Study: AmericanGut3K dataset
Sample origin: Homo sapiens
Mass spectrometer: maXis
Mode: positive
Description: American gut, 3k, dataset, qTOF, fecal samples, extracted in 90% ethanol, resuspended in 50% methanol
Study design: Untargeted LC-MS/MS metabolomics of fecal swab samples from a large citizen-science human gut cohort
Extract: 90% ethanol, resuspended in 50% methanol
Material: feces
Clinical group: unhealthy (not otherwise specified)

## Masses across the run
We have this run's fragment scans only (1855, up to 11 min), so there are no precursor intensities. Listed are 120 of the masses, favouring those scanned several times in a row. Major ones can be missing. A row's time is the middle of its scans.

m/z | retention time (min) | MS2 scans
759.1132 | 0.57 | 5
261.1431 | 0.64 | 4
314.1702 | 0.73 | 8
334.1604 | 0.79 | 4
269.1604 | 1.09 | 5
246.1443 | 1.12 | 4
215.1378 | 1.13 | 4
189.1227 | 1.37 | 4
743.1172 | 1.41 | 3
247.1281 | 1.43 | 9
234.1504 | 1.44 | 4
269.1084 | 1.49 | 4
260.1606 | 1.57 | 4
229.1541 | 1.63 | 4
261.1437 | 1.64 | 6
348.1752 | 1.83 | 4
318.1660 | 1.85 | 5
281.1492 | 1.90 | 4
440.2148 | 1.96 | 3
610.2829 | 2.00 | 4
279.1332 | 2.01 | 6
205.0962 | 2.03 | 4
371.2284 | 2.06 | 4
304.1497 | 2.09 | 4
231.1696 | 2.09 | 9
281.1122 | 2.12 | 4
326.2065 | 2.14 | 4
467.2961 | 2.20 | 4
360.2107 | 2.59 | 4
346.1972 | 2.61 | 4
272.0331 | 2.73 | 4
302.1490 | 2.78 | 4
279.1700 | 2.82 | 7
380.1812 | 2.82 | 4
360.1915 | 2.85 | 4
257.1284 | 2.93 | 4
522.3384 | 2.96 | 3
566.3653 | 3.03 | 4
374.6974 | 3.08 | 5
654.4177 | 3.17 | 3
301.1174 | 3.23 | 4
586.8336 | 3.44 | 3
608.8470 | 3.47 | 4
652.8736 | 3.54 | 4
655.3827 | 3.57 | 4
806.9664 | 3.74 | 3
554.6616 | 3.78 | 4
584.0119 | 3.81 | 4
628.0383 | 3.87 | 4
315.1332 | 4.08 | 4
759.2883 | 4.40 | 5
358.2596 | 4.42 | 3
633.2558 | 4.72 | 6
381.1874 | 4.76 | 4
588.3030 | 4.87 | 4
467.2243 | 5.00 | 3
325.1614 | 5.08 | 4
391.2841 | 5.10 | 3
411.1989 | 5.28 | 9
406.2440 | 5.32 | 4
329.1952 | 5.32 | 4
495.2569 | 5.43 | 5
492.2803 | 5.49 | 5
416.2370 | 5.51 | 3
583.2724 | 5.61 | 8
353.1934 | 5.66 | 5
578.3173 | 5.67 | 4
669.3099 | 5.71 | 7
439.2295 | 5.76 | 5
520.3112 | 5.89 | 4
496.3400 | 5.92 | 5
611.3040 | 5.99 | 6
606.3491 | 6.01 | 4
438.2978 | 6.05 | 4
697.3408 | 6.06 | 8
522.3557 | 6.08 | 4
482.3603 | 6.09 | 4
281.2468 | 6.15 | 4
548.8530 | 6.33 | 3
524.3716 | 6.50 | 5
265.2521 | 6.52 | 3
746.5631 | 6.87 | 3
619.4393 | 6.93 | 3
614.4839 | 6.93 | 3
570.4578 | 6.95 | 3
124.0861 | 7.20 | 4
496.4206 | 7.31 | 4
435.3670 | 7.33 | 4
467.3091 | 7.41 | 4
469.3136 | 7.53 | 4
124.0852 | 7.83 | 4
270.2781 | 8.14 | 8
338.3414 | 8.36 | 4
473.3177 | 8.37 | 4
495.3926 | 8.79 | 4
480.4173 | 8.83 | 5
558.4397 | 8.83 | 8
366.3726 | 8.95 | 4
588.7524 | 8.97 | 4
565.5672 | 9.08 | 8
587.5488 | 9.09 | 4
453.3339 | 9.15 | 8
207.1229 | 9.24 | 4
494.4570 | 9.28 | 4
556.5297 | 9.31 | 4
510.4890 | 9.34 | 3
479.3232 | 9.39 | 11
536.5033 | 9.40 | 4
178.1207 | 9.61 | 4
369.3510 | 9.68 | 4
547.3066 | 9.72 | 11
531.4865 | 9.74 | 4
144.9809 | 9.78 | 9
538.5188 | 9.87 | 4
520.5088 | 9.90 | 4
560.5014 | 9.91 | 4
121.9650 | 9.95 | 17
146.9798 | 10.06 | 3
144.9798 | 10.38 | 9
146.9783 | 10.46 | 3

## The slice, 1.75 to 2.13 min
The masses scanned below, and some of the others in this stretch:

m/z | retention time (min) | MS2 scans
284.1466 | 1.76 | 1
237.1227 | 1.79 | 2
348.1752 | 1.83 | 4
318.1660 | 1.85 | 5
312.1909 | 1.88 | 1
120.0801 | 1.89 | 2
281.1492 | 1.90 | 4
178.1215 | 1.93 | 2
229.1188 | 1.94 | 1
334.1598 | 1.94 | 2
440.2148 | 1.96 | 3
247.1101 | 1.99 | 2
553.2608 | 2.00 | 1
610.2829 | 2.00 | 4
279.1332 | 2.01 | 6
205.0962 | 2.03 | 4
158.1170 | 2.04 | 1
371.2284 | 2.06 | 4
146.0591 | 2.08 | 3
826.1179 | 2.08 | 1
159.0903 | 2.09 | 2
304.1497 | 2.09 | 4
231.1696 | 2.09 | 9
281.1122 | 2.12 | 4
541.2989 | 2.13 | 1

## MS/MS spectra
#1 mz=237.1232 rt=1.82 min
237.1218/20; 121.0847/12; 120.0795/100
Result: Ion C12H17N2O3+, likely [M+H]+ of C12H16N2O3; structure open. (p = 0.94).
Fragment ions: 237.1218: precursor; 120.0795: C8H10N+

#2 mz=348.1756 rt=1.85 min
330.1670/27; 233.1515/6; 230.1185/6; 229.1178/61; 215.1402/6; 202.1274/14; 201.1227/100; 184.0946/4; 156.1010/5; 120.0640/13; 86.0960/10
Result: Ion C14H26N3O7+, likely [M+H]+ of C14H25N3O7; structure open. (p = 0.93).
Candidates for C14H25N3O7 [M+H]+, with the chance of each: 0.19 Asp-Leu-Thr, CC(C)CC(NC(=O)C(N)CC(=O)O)C(=O)NC(C(=O)O)C(C)O; 0.13 Asp-Ile-Thr, CCC(C)C(NC(=O)C(N)CC(=O)O)C(=O)NC(C(=O)O)C(C)O; 0.68 something else
Fragment ions: 229.1178: C10H17N2O4+; 201.1227: C9H17N2O3+; 156.1010: C8H14NO2+; 120.0640: C4H10NO3+; 86.0960: C5H12N+

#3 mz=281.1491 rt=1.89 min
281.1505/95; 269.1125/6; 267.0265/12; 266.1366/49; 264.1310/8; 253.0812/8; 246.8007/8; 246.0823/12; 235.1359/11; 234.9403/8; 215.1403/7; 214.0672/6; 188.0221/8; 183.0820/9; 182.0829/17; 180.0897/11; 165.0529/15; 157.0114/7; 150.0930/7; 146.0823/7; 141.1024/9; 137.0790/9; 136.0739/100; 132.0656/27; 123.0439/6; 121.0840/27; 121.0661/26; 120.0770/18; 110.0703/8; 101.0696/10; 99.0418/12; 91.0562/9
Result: Small ions: 141.1024 C7H13N2O+, 132.0656 C5H10NO3+, 123.0439 C7H7O2+, 110.0703 C5H8N3+, 101.0696 C4H9N2O+. Formula: undetermined. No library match.

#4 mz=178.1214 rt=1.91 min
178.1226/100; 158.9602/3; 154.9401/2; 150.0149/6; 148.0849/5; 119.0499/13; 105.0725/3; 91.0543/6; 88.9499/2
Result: Tentative composition C11H16NO+. A better scan would help confirm this.

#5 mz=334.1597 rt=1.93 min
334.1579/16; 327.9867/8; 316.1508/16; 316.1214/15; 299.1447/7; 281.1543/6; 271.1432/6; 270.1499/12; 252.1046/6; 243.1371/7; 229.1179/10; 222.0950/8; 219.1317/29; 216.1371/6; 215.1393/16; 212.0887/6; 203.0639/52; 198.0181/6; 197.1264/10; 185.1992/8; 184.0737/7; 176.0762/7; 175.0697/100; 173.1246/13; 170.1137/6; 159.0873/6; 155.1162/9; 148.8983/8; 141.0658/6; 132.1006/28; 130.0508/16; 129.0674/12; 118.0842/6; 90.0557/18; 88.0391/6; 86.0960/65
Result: Ion C13H24N3O7+, likely [M+H]+ of C13H23N3O7; structure open. (p = 0.75).
Candidates for C13H23N3O7 [M+H]+, with the chance of each: 0.14 Ser-Asp-Leu, CC(C)CC(NC(=O)C(CC(=O)O)NC(=O)C(N)CO)C(=O)O; 0.12 Asp-Ser-Leu, CC(C)CC(NC(=O)C(CO)NC(=O)C(N)CC(=O)O)C(=O)O; 0.12 Ser-Asp-Ile, CCC(C)C(NC(=O)C(CC(=O)O)NC(=O)C(N)CO)C(=O)O; 0.09 Asp-Ser-Ile, CCC(C)C(NC(=O)C(CO)NC(=O)C(N)CC(=O)O)C(=O)O; 0.53 something else
Fragment ions: 334.1579: precursor; 316.1508: C13H22N3O6+; 229.1179: C10H17N2O4+; 222.0950: C8H16NO6+; 219.1317: C9H19N2O4+; 215.1393: C10H19N2O3+; 197.1264: C10H17N2O2+; 175.0697: C6H11N2O4+; 155.1162: C8H15N2O+; 141.0658: C6H9N2O2+; 132.1006: C6H14NO2+; 88.0391: C3H6NO2+; 86.0960: C5H12N+

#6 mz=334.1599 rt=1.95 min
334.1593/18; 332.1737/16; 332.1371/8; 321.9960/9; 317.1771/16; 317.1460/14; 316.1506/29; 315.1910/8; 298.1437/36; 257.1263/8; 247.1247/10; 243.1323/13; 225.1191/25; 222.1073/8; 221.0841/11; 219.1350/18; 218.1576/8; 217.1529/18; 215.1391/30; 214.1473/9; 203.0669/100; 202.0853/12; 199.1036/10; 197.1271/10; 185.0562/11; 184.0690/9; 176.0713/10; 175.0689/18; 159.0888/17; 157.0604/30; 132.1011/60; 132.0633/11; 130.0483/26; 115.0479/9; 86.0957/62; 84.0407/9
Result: Tentative composition C13H24N3O7+. (p = 0.57).
Candidates for C13H23N3O7 [M+H]+, with the chance of each: 0.19 Ser-Asp-Leu, CC(C)CC(NC(=O)C(CC(=O)O)NC(=O)C(N)CO)C(=O)O; 0.10 Asp-Ser-Leu, CC(C)CC(NC(=O)C(CO)NC(=O)C(N)CC(=O)O)C(=O)O; 0.07 Asp-Ser-Ile, CCC(C)C(NC(=O)C(CO)NC(=O)C(N)CC(=O)O)C(=O)O; 0.07 Ser-Asp-Ile, CCC(C)C(NC(=O)C(CC(=O)O)NC(=O)C(N)CO)C(=O)O; 0.57 something else
Fragment ions: 334.1593: precursor; 316.1506: C13H22N3O6+; 243.1323: C11H19N2O4+; 222.1073: C7H16N3O5+; 219.1350: C12H17N3O+•; 217.1529: C10H21N2O3+; 215.1391: C10H19N2O3+; 203.0669: C10H9N3O2+•; 202.0853: C12H12NO2+; 197.1271: C10H17N2O2+; 157.0604: C6H9N2O3+; 132.1011: C6H14NO2+; 130.0483: C5H8NO3+; 86.0957: C5H12N+

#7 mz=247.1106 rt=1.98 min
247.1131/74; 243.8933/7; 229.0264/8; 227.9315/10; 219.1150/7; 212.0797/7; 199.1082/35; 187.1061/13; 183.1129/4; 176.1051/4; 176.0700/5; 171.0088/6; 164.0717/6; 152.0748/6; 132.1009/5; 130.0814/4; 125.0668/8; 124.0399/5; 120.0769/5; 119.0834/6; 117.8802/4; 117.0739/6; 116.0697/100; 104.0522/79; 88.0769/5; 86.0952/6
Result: Small ions: 116.0697 C5H10NO2+, 86.0952 C5H12N+. Formula: undetermined. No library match.

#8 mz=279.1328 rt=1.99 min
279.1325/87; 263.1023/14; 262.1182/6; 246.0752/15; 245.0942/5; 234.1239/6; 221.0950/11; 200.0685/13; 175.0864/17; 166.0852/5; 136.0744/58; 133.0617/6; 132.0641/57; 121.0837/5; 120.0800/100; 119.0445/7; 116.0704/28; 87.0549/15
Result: Tentative composition C14H19N2O4+. (p = 0.58).
Candidates for C14H18N2O4 [M+H]+, with the chance of each: 0.38 NC(Cc1ccccc1)C(=O)N1CC(O)CC1C(=O)O; 0.62 something else
Fragment ions: 279.1325: precursor; 263.1023: C13H15N2O4+; 200.0685: C12H10NO2+; 175.0864: C10H11N2O+; 166.0852: C9H12NO2+; 136.0744: C8H10NO+; 132.0641: C5H10NO3+; 120.0800: C8H10N+; 119.0445: C3H7N2O3+; 116.0704: C5H10NO2+; 87.0549: C3H7N2O+

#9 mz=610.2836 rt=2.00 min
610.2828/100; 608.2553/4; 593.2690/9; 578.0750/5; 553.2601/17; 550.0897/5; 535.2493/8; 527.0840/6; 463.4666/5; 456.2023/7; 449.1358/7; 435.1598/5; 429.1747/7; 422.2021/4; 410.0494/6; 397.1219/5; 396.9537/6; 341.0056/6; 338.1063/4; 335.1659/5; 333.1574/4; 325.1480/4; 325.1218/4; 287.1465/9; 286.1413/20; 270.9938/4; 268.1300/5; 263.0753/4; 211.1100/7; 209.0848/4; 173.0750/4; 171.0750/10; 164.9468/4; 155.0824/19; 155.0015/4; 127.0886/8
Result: Tentative composition C26H40N7O10+. A better scan would help confirm this. (p = 0.64).
Candidates for C26H39N7O10 [M+H]+, with the chance of each: 0.21 NCC(=O)N1CCCC1C(=O)N1CC(O)CC1C(=O)NCC(=O)N1CCCC1C(=O)N1CC(O)CC1C(=O)NCC(=O)O; 0.07 CC(O)C(N)C(=O)NC(CO)C(=O)N1CCCC1C(=O)NCC(=O)NC(Cc1ccc(O)cc1)C(=O)NC(CO)C(N)=O; 0.72 something else
Fragment ions: 610.2828: precursor; 553.2601: C24H37N6O9+; 535.2493: C24H35N6O8+; 435.1598: C18H23N6O7+; 397.1219: C17H21N2O9+; 335.1659: C11H23N6O6+; 333.1574: C21H21N2O2+; 268.1300: C13H14N7+; 211.1100: C15H15O+; 171.0750: C7H11N2O3+

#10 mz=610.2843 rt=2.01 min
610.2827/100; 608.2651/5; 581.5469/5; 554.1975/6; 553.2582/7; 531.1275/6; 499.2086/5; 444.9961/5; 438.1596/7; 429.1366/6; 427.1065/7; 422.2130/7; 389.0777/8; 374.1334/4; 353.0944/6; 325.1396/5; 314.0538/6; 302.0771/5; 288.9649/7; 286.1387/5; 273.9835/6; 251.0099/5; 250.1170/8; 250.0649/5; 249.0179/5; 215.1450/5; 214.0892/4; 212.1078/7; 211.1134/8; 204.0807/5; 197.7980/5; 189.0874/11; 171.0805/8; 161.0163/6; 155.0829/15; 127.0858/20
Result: Tentative composition C26H40N7O10+. A better scan would help confirm this. (p = 0.65).
Candidates for C26H39N7O10 [M+H]+, with the chance of each: 0.24 NCC(=O)N1CCCC1C(=O)N1CC(O)CC1C(=O)NCC(=O)N1CCCC1C(=O)N1CC(O)CC1C(=O)NCC(=O)O; 0.09 CC(O)C(N)C(=O)NC(CO)C(=O)N1CCCC1C(=O)NCC(=O)NC(Cc1ccc(O)cc1)C(=O)NC(CO)C(N)=O; 0.67 something else
Fragment ions: 610.2827: precursor; 553.2582: C24H37N6O9+; 438.1596: C18H24N5O8+; 429.1366: C15H21N6O9+; 427.1065: C16H19N4O10+; 389.0777: C12H15N5O10+•; 374.1334: C18H20N3O6+; 250.1170: C12H16N3O3+; 204.0807: C15H10N+; 189.0874: C8H9N6+; 171.0805: C12H11O+; 127.0858: C6H11N2O+

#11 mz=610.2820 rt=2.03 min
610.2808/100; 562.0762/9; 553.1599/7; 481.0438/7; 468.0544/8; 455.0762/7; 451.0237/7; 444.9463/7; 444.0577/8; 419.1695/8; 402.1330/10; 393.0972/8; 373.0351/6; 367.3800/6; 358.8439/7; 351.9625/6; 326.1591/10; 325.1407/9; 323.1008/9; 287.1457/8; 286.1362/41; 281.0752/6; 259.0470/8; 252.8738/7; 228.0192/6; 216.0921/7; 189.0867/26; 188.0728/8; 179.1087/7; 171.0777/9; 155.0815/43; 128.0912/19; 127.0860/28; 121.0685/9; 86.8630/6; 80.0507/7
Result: Tentative composition C26H40N7O10+. A better scan would help confirm this. (p = 0.69).
Candidates for C26H39N7O10 [M+H]+, with the chance of each: 0.24 NCC(=O)N1CCCC1C(=O)N1CC(O)CC1C(=O)NCC(=O)N1CCCC1C(=O)N1CC(O)CC1C(=O)NCC(=O)O; 0.09 CC(O)C(N)C(=O)NC(CO)C(=O)N1CCCC1C(=O)NCC(=O)NC(Cc1ccc(O)cc1)C(=O)NC(CO)C(N)=O; 0.67 something else
Fragment ions: 610.2808: precursor; 393.0972: C11H17N6O10+; 373.0351: C10H9N6O10+; 171.0777: C10H9N3+•; 155.0815: C7H11N2O2+; 127.0860: C6H11N2O+

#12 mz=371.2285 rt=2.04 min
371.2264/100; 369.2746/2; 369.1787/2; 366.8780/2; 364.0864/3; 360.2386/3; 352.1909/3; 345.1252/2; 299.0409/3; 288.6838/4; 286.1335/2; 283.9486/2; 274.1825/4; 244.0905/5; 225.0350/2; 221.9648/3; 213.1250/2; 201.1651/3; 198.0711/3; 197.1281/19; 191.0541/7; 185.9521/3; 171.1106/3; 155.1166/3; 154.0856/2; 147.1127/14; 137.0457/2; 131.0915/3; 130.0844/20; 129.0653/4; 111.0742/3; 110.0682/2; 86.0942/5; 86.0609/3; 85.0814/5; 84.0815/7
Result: Tentative composition C17H31N4O5+.

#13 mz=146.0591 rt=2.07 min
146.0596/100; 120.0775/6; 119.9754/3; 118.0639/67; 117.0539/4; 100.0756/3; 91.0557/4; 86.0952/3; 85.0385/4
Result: Tentative composition C9H8NO+. A better scan would help confirm this. (p = 0.75).
Fragment ions: 146.0596: precursor; 118.0639: C8H8N+

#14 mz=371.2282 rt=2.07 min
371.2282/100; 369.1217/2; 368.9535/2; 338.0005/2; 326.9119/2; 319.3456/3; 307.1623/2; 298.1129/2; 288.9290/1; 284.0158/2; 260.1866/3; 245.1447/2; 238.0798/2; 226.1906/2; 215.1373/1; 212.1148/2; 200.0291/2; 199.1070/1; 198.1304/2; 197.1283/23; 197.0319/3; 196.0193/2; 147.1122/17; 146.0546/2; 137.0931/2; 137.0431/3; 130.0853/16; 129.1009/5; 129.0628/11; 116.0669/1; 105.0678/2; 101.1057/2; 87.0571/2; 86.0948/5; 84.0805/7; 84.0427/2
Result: Tentative composition C17H31N4O5+. (p = 0.57).
Fragment ions: 371.2282: precursor; 307.1623: C16H23N2O4+; 260.1866: C16H24N2O+•; 226.1906: C12H24N3O+; 215.1373: C10H19N2O3+; 200.0291: C6H6N3O5+; 199.1070: C9H15N2O3+; 197.1283: C10H17N2O2+; 197.0319: C8H7NO5+•; 147.1122: C6H15N2O2+; 146.0546: C4H8N3O3+; 137.0431: C4H9O5+; 130.0853: C6H12NO2+; 129.1009: C6H13N2O+; 84.0805: C5H10N+

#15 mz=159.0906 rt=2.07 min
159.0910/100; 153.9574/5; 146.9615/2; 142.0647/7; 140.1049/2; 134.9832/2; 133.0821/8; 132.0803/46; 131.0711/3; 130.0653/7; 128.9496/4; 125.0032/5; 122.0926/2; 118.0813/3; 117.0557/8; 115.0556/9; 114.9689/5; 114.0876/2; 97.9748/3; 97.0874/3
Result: Composition C10H11N2+; not identified further. A better scan would help confirm this. (p = 0.92).
Candidates, with the chance of each: 0.15 1,2,3,4-tetrahydropyrrolo[2,3-b]indole, c1ccc2c3c([nH]c2c1)NCC3 as [M+H]+; 0.03 2-amino-1-(1H-indol-3-yl)ethanol, NCC(O)c1c[nH]c2ccccc12 as [M+H-H2O]+; 0.82 something else
Fragment ions: 159.0910: precursor; 142.0647: C10H8N+; 132.0803: C9H10N+; 130.0653: C9H8N+; 117.0557: C8H7N+•

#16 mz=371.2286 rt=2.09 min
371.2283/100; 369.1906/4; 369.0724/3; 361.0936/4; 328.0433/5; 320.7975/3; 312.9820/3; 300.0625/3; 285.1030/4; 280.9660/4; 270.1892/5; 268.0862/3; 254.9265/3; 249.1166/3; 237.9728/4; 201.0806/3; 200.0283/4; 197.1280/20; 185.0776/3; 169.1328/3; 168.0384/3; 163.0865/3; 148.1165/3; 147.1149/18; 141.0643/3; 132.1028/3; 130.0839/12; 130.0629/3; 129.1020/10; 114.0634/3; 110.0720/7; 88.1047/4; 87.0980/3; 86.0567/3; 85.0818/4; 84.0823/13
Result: Composition C17H31N4O5+; not identified further. A better scan would help confirm this.

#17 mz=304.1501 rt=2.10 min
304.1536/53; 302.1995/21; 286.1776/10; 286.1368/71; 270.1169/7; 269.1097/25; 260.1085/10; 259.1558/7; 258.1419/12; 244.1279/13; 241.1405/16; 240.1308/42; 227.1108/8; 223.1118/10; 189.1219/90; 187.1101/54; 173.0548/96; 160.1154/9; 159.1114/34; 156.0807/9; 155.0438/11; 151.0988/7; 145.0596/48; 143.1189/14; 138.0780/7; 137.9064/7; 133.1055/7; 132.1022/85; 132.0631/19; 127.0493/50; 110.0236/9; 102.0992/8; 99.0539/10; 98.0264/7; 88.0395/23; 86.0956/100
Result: Precursor loses H2O to 286.1368, C2H4O2 to 244.1279. Small ions: 155.0438 C6H7N2O3+, 145.0596 C5H9N2O3+, 132.1022 C6H14NO2+, 127.0493 C5H7N2O2+, 110.0236 C5H4NO2+, 88.0395 C3H6NO2+, 86.0956 C5H12N+. Formula: undetermined. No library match.

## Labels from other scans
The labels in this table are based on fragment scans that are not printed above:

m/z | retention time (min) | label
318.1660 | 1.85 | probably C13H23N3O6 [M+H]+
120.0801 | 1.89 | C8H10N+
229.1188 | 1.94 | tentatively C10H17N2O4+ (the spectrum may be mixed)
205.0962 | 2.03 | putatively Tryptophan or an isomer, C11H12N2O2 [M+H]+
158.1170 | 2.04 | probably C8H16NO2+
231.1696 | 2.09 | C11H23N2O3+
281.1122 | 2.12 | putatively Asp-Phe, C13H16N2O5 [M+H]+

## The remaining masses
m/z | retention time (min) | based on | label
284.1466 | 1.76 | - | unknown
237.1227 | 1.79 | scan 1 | probably C12H16N2O3 [M+H]+
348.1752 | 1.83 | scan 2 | probably C14H25N3O7 [M+H]+
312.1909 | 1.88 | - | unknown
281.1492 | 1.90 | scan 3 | unknown
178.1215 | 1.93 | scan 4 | tentatively C11H16NO+
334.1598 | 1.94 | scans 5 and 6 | probably C13H23N3O7 [M+H]+
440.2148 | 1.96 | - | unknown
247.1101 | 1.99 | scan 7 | unknown
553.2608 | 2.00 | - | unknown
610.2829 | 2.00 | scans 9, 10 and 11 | tentatively C26H40N7O10+
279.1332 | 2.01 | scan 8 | tentatively C14H19N2O4+
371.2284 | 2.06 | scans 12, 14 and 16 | tentatively C17H31N4O5+
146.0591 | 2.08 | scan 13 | tentatively C9H8NO+
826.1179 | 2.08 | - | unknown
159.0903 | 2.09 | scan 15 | probably C10H11N2+
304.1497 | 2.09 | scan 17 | unknown
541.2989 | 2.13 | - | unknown